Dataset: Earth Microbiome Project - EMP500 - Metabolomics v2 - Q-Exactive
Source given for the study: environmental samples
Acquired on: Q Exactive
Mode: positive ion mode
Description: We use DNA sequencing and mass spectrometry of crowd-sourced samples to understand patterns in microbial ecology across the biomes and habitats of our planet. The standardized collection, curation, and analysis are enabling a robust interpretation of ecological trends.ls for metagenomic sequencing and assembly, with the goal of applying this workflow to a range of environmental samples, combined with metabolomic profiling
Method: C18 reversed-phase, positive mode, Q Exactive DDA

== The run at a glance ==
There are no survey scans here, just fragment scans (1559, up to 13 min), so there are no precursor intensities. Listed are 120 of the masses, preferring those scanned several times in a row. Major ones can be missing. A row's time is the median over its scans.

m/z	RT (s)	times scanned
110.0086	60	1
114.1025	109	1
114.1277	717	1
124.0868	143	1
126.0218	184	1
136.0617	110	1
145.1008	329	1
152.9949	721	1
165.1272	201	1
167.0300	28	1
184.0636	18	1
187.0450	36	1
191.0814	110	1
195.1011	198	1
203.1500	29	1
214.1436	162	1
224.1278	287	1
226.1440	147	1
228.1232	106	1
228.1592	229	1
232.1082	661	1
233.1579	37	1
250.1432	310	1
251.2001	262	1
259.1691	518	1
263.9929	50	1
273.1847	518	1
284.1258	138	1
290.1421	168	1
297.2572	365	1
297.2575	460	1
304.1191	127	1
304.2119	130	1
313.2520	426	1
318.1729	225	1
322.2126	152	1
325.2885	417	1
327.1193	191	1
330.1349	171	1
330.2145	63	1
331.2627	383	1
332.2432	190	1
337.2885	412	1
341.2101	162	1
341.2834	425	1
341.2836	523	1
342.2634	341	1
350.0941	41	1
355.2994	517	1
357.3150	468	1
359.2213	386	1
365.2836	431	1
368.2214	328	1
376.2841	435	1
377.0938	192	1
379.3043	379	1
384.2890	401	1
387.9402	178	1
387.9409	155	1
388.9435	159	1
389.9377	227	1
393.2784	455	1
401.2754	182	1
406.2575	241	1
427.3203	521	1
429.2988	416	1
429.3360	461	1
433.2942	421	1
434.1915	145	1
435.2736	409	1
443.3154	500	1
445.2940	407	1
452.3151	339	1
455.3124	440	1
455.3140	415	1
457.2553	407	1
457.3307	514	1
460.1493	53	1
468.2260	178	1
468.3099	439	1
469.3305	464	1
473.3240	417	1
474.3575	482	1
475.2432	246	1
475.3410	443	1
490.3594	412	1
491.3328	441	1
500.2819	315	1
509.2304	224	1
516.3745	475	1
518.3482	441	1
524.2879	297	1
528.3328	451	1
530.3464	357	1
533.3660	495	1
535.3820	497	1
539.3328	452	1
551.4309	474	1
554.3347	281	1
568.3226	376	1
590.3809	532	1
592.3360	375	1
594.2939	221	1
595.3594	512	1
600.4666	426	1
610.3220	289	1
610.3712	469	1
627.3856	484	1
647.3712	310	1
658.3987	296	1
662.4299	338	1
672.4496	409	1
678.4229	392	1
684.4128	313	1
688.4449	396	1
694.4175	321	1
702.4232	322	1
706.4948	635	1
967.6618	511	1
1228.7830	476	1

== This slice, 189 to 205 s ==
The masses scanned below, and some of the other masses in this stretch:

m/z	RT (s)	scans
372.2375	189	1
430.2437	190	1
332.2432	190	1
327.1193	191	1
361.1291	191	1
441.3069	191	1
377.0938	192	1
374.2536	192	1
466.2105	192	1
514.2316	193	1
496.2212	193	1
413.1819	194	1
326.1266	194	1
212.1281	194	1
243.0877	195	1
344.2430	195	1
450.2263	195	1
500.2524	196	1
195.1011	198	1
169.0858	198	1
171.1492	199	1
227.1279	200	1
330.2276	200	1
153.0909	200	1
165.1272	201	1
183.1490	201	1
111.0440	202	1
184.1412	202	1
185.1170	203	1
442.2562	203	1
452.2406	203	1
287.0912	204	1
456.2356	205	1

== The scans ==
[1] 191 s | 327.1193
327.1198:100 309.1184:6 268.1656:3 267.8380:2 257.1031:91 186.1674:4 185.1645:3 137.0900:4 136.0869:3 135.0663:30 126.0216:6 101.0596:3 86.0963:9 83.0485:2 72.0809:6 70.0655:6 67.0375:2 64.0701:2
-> Small ions: 135.0663 C6H7N4+, 86.0963 C5H12N+, 72.0809 C4H10N+, 70.0655 C4H8N+. Tentative formulas, best first: C15H15N6O3+ 0.19.

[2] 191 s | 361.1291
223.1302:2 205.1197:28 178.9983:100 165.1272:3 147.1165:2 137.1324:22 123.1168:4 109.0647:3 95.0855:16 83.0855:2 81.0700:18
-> Tentative composition C19H21O7+. A better scan would help confirm this.

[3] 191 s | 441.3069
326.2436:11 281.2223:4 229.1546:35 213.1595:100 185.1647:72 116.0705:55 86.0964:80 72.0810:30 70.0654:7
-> Likely formula C22H40N4O5 ([M+H]+, ion C22H41N4O5+).
Peak assignments:
  326.2436 = C17H32N3O3+
  229.1546 = C11H21N2O3+
  213.1595 = C11H21N2O2+
  185.1647 = C10H21N2O+
  116.0705 = C5H10NO2+
  86.0964 = C5H12N+
  72.0810 = C4H10N+
  70.0654 = C4H8N+

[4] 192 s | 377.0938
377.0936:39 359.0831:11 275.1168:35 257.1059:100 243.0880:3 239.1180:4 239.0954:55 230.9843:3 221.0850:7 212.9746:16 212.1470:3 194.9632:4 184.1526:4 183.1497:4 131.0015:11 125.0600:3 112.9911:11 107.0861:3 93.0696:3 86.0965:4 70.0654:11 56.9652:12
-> Losses from the precursor: H2O to 359.0831. Small ions: 70.0654 C4H8N+. Tentative formulas, best first: C13H21N4O5S2+ 0.15.

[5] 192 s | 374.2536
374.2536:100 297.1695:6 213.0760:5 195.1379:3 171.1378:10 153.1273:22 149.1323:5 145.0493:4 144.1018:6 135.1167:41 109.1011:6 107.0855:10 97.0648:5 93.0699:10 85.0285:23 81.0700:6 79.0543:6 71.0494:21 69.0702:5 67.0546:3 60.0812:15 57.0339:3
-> Lipid: CAR 12:1;O2 (C19H35NO6, [M+H]+). Only the carbons, unsaturation and extra oxygens of the chain are known.
Peak assignments:
  374.2536 = precursor
  297.1695 = C16H25O5+
  195.1379 = C12H19O2+
  171.1378 = C10H19O2+
  153.1273 = C10H17O+
  149.1323 = C11H17+
  145.0493 = C6H9O4+
  144.1018 = C7H14NO2+
  109.1011 = C8H13+
  107.0855 = C8H11+
  97.0648 = C6H9O+
  93.0699 = C7H9+
  85.0285 = C4H5O2+
  81.0700 = C6H9+
  79.0543 = C6H7+
  71.0494 = C4H7O+
  69.0702 = C5H9+
  67.0546 = C5H7+
  60.0812 = C3H10N+
  57.0339 = C3H5O+

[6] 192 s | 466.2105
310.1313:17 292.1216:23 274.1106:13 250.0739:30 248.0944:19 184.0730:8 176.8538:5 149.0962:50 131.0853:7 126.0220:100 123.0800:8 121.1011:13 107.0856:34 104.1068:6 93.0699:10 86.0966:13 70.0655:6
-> Small ions: 149.0962 C10H13O+, 131.0853 C10H11+, 123.0800 C8H11O+, 107.0856 C8H11+, 104.1068 C5H14NO+, 93.0699 C7H9+, 86.0966 C5H12N+, 70.0655 C4H8N+. Tentative formulas, best first: C20H36NO9S+ 0.38.

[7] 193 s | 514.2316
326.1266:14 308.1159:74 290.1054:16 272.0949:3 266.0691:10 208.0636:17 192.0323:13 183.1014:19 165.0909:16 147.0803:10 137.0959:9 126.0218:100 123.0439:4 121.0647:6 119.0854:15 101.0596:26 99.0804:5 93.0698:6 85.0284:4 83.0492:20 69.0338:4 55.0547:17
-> Small ions: 137.0959 C9H13O+, 121.0647 C8H9O+, 119.0854 C9H11+, 101.0596 C5H9O2+, 93.0698 C7H9+, 83.0492 C5H7O+, 55.0547 C4H7+. Tentative formulas, best first: C21H40NO11S+ 0.19.

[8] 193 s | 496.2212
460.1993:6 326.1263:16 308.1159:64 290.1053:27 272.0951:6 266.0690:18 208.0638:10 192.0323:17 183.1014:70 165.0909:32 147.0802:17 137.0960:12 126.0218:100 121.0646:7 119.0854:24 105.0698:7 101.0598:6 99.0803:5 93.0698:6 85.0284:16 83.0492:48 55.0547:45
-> Tentative formulas, best first: C21H38NO10S+ 0.82. If C21H38NO10S+: assigned product ions: 460.1993 C21H34NO8S+, 326.1263 C12H24NO7S+, 308.1159 C12H22NO6S+, 290.1053 C12H20NO5S+, 272.0951 C12H18NO4S+, 266.0690 C9H16NO6S+, 208.0638 C7H14NO4S+, 192.0323 C6H10NO4S+, 183.1014 C10H15O3+, 165.0909 C10H13O2+, 147.0802 C10H11O+, 137.0960 C9H13O+, 126.0218 C2H8NO3S+, 121.0646 C8H9O+, 119.0854 C9H11+, 105.0698 C8H9+, 101.0598 C5H9O2+, 99.0803 C6H11O+, 93.0698 C7H9+, 85.0284 C4H5O2+, 83.0492 C5H7O+, 55.0547 C4H7+.

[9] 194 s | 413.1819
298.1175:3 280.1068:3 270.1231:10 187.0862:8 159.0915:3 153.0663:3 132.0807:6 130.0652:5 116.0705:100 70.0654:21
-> Likely formula C21H24N4O5 ([M+H]+, ion C21H25N4O5+). Likely class: Carboxylic acids and derivatives.
Peak assignments:
  270.1231 = C15H16N3O2+
  187.0862 = C11H11N2O+
  132.0807 = C9H10N+
  130.0652 = C9H8N+
  116.0705 = C5H10NO2+
  70.0654 = C4H8N+
Structure candidates, most likely first:
  O=C1CCC(C(=O)NC(Cc2c[nH]c3ccccc23)C(=O)N2CCCC2C(=O)O)N1 as [M+H]+ (0.49)
  NC(CCC(=O)O)C(=O)NC(Cc1c[nH]c2ccccc12)C(=O)N1CCCC1C(=O)O as [M+H-H2O]+ (0.04)
  something else (0.47)

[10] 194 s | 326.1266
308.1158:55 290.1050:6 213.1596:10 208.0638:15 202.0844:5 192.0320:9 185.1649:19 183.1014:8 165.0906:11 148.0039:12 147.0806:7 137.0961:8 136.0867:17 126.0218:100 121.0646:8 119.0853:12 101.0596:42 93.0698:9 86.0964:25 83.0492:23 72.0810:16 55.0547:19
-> Likely formula C12H23NO7S ([M+H]+, ion C12H24NO7S+). Likely class: Fatty Acyls.
Peak assignments:
  308.1158 = C12H22NO6S+
  290.1050 = C12H20NO5S+
  208.0638 = C7H14NO4S+
  192.0320 = C6H10NO4S+
  183.1014 = C10H15O3+
  165.0906 = C10H13O2+
  147.0806 = C10H11O+
  137.0961 = C9H13O+
  126.0218 = C2H8NO3S+
  121.0646 = C8H9O+
  119.0853 = C9H11+
  101.0596 = C5H9O2+
  93.0698 = C7H9+
  86.0964 = C5H12N+
  83.0492 = C5H7O+
  72.0810 = C4H10N+
  55.0547 = C4H7+

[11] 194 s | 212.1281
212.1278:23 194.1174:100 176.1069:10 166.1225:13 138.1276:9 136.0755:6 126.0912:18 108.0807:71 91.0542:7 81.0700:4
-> The ion is C11H18NO3+.
Peak assignments:
  212.1278 = precursor
  194.1174 = C11H16NO2+
  176.1069 = C11H14NO+
  166.1225 = C10H16NO+
  138.1276 = C9H16N+
  136.0755 = C8H10NO+
  126.0912 = C7H12NO+
  108.0807 = C7H10N+
  91.0542 = C7H7+
  81.0700 = C6H9+

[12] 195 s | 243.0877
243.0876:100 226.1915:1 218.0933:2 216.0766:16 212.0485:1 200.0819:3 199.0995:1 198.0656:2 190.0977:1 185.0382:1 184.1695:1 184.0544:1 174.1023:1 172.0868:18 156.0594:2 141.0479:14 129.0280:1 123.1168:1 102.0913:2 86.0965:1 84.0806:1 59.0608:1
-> Likely lumichrome, Cc1cc2nc3[nH]c(=O)[nH]c(=O)c3nc2cc1C (C12H10N4O2, [M+H]+). A better scan would help confirm this.
Peak assignments:
  243.0876 = precursor
  216.0766 = C11H10N3O2+
  200.0819 = C11H10N3O+
  198.0656 = C11H8N3O+
  172.0868 = C10H10N3+
Structure candidates for C12H10N4O2 [M+H]+, most likely first:
  lumichrome, Cc1cc2nc3[nH]c(=O)[nH]c(=O)c3nc2cc1C (0.76)
  Cc1cc2nc3[nH]c(=O)c(=O)[nH]c3nc2cc1C (0.04)
  something else (0.20)

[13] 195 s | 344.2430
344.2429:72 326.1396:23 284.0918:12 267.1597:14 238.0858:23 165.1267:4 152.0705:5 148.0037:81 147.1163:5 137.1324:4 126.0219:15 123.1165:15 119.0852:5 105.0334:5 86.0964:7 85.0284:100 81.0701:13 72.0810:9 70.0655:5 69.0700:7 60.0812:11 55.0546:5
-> Level 3: CAR 11:1;O | C18H33NO5 | [M+H]+.
Peak assignments:
  344.2429 = precursor
  267.1597 = C15H23O4+
  165.1267 = C11H17O+
  152.0705 = C8H10NO2+
  147.1163 = C11H15+
  137.1324 = C10H17+
  119.0852 = C9H11+
  105.0334 = C7H5O+
  86.0964 = C5H12N+
  85.0284 = C4H5O2+
  81.0701 = C6H9+
  72.0810 = C4H10N+
  70.0655 = C4H8N+
  69.0700 = C5H9+
  60.0812 = C3H10N+
  55.0546 = C4H7+

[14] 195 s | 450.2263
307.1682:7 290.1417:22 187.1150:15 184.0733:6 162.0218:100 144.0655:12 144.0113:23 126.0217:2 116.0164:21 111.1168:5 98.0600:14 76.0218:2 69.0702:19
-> Tentative composition C19H36N3O7S+.
Peak assignments:
  307.1682 = C13H27N2O4S+
  290.1417 = C13H24NO4S+
  187.1150 = C10H19OS+
  162.0218 = C5H8NO3S+
  144.0655 = C6H10NO3+
  144.0113 = C5H6NO2S+
  116.0164 = C4H6NOS+
  111.1168 = C8H15+
  98.0600 = C5H8NO+
  69.0702 = C5H9+
Structure candidates for C19H35N3O7S [M+H]+, most likely first:
  CCCCCC(O)CCCC(CC(=O)NC(CS)C(=O)NCC(=O)O)C(N)C(=O)O (0.38)
  something else (0.62)

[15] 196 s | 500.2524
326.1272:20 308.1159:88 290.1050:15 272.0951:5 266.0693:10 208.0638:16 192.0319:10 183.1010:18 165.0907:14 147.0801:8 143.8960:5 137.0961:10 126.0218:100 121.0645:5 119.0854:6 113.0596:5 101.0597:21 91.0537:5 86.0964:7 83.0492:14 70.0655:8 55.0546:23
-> Small ions: 137.0961 C9H13O+, 119.0854 C9H11+, 113.0596 C6H9O2+, 101.0597 C5H9O2+, 86.0964 C5H12N+, 83.0492 C5H7O+, 70.0655 C4H8N+, 55.0546 C4H7+. Tentative formulas, best first: C21H42NO10S+ 0.25.

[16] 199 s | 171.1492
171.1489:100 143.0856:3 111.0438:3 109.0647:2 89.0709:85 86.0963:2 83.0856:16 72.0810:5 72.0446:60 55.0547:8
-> Likely formula C9H18N2O ([M+H]+, ion C9H19N2O+).
Peak assignments:
  171.1489 = precursor
  89.0709 = C3H9N2O+
  83.0856 = C6H11+
  72.0810 = C4H10N+
  72.0446 = C3H6NO+
  55.0547 = C4H7+
Structure candidates for C9H18N2O [M+H]+, most likely first:
  3-Cyclohexyl-1,1-dimethylurea, CN(C)C(=O)NC1CCCCC1 (0.24)
  something else (0.76)

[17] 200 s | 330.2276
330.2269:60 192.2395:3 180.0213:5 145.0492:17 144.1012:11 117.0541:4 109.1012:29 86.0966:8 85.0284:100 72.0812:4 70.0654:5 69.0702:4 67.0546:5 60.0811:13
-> Lipid: CAR 10:1;O (C17H31NO5, [M+H]+).
Peak assignments:
  330.2269 = precursor
  145.0492 = C6H9O4+
  144.1012 = C7H14NO2+
  117.0541 = C5H9O3+
  109.1012 = C8H13+
  86.0966 = C5H12N+
  85.0284 = C4H5O2+
  70.0654 = C4H8N+
  69.0702 = C5H9+
  67.0546 = C5H7+
  60.0811 = C3H10N+

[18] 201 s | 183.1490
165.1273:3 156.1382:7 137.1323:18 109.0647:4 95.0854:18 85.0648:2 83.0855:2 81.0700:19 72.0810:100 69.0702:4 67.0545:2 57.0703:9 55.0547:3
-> The ion is C10H19N2O+.
Peak assignments:
  156.1382 = C9H18NO+
  109.0647 = C7H9O+
  95.0854 = C7H11+
  81.0700 = C6H9+
  72.0810 = C4H10N+
  69.0702 = C5H9+
  57.0703 = C4H9+

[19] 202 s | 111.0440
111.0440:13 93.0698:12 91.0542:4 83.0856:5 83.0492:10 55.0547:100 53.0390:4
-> The ion is C6H7O2+.
Peak assignments:
  111.0440 = precursor
  83.0492 = C5H7O+
  55.0547 = C4H7+

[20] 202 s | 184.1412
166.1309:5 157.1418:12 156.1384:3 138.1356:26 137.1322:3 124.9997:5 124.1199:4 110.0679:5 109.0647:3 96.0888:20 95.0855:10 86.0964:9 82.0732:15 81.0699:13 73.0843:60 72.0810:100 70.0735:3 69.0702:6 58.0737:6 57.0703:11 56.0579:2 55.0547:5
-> The ion is C11H19O2+. What was isolated is the M+1 isotope of that ion.

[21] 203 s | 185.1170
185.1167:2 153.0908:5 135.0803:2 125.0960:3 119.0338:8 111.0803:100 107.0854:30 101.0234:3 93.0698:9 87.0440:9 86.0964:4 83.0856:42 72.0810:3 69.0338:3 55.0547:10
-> The ion is C10H17O3+.
Peak assignments:
  185.1167 = precursor
  153.0908 = C9H13O2+
  111.0803 = C7H11O+
  107.0854 = C8H11+
  93.0698 = C7H9+
  87.0440 = C4H7O2+
  83.0856 = C6H11+
  55.0547 = C4H7+

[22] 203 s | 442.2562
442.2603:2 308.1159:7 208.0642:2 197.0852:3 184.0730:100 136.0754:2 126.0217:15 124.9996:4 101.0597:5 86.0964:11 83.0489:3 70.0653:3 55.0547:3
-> A weak lead: LPC 11:0;O, C19H40NO8P, [M+H]+.
Peak assignments:
  442.2603 = precursor
  184.0730 = C5H15NO4P+
  124.9996 = C2H6O4P+
  101.0597 = C5H9O2+
  86.0964 = C5H12N+

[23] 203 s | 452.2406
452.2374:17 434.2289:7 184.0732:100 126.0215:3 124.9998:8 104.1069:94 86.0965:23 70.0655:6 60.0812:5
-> Likely formula C20H38NO8P ([M+H]+, ion C20H39NO8P+). Likely class: Glycerophospholipids.
Peak assignments:
  452.2374 = precursor
  434.2289 = C20H37NO7P+
  184.0732 = C5H15NO4P+
  124.9998 = C2H6O4P+
  104.1069 = C5H14NO+
  86.0965 = C5H12N+
  70.0655 = C4H8N+
  60.0812 = C3H10N+

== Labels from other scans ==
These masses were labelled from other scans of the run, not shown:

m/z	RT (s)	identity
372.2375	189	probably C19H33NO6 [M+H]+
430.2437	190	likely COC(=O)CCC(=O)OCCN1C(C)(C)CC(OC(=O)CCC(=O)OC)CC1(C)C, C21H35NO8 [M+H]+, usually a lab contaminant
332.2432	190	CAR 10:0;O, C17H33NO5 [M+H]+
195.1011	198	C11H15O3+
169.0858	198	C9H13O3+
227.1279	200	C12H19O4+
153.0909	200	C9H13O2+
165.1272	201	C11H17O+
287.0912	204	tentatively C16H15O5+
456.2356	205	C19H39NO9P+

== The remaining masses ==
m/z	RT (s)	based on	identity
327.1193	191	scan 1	no label
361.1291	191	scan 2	tentatively C19H21O7+
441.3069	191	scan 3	probably C22H40N4O5 [M+H]+
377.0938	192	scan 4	no label
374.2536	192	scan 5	CAR 12:1;O2, C19H35NO6 [M+H]+
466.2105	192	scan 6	no label
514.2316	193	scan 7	no label
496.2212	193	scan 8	no label
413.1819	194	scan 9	probably C21H24N4O5 [M+H]+
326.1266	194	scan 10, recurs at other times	probably C12H23NO7S [M+H]+ (perhaps background, or a peak's tail)
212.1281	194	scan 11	C11H18NO3+
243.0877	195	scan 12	likely lumichrome, C12H10N4O2 [M+H]+
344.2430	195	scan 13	CAR 11:1;O, C18H33NO5 [M+H]+
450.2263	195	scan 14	tentatively C19H36N3O7S+
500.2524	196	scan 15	no label
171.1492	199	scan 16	probably C9H18N2O [M+H]+
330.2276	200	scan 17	CAR 10:1;O, C17H31NO5 [M+H]+
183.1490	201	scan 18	C10H19N2O+
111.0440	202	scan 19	C6H7O2+
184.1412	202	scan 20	perhaps an isotope peak of C11H19O2+
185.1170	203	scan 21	C10H17O3+
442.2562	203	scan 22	tentatively LPC 11:0;O, C19H40NO8P [M+H]+
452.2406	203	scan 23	probably C20H38NO8P [M+H]+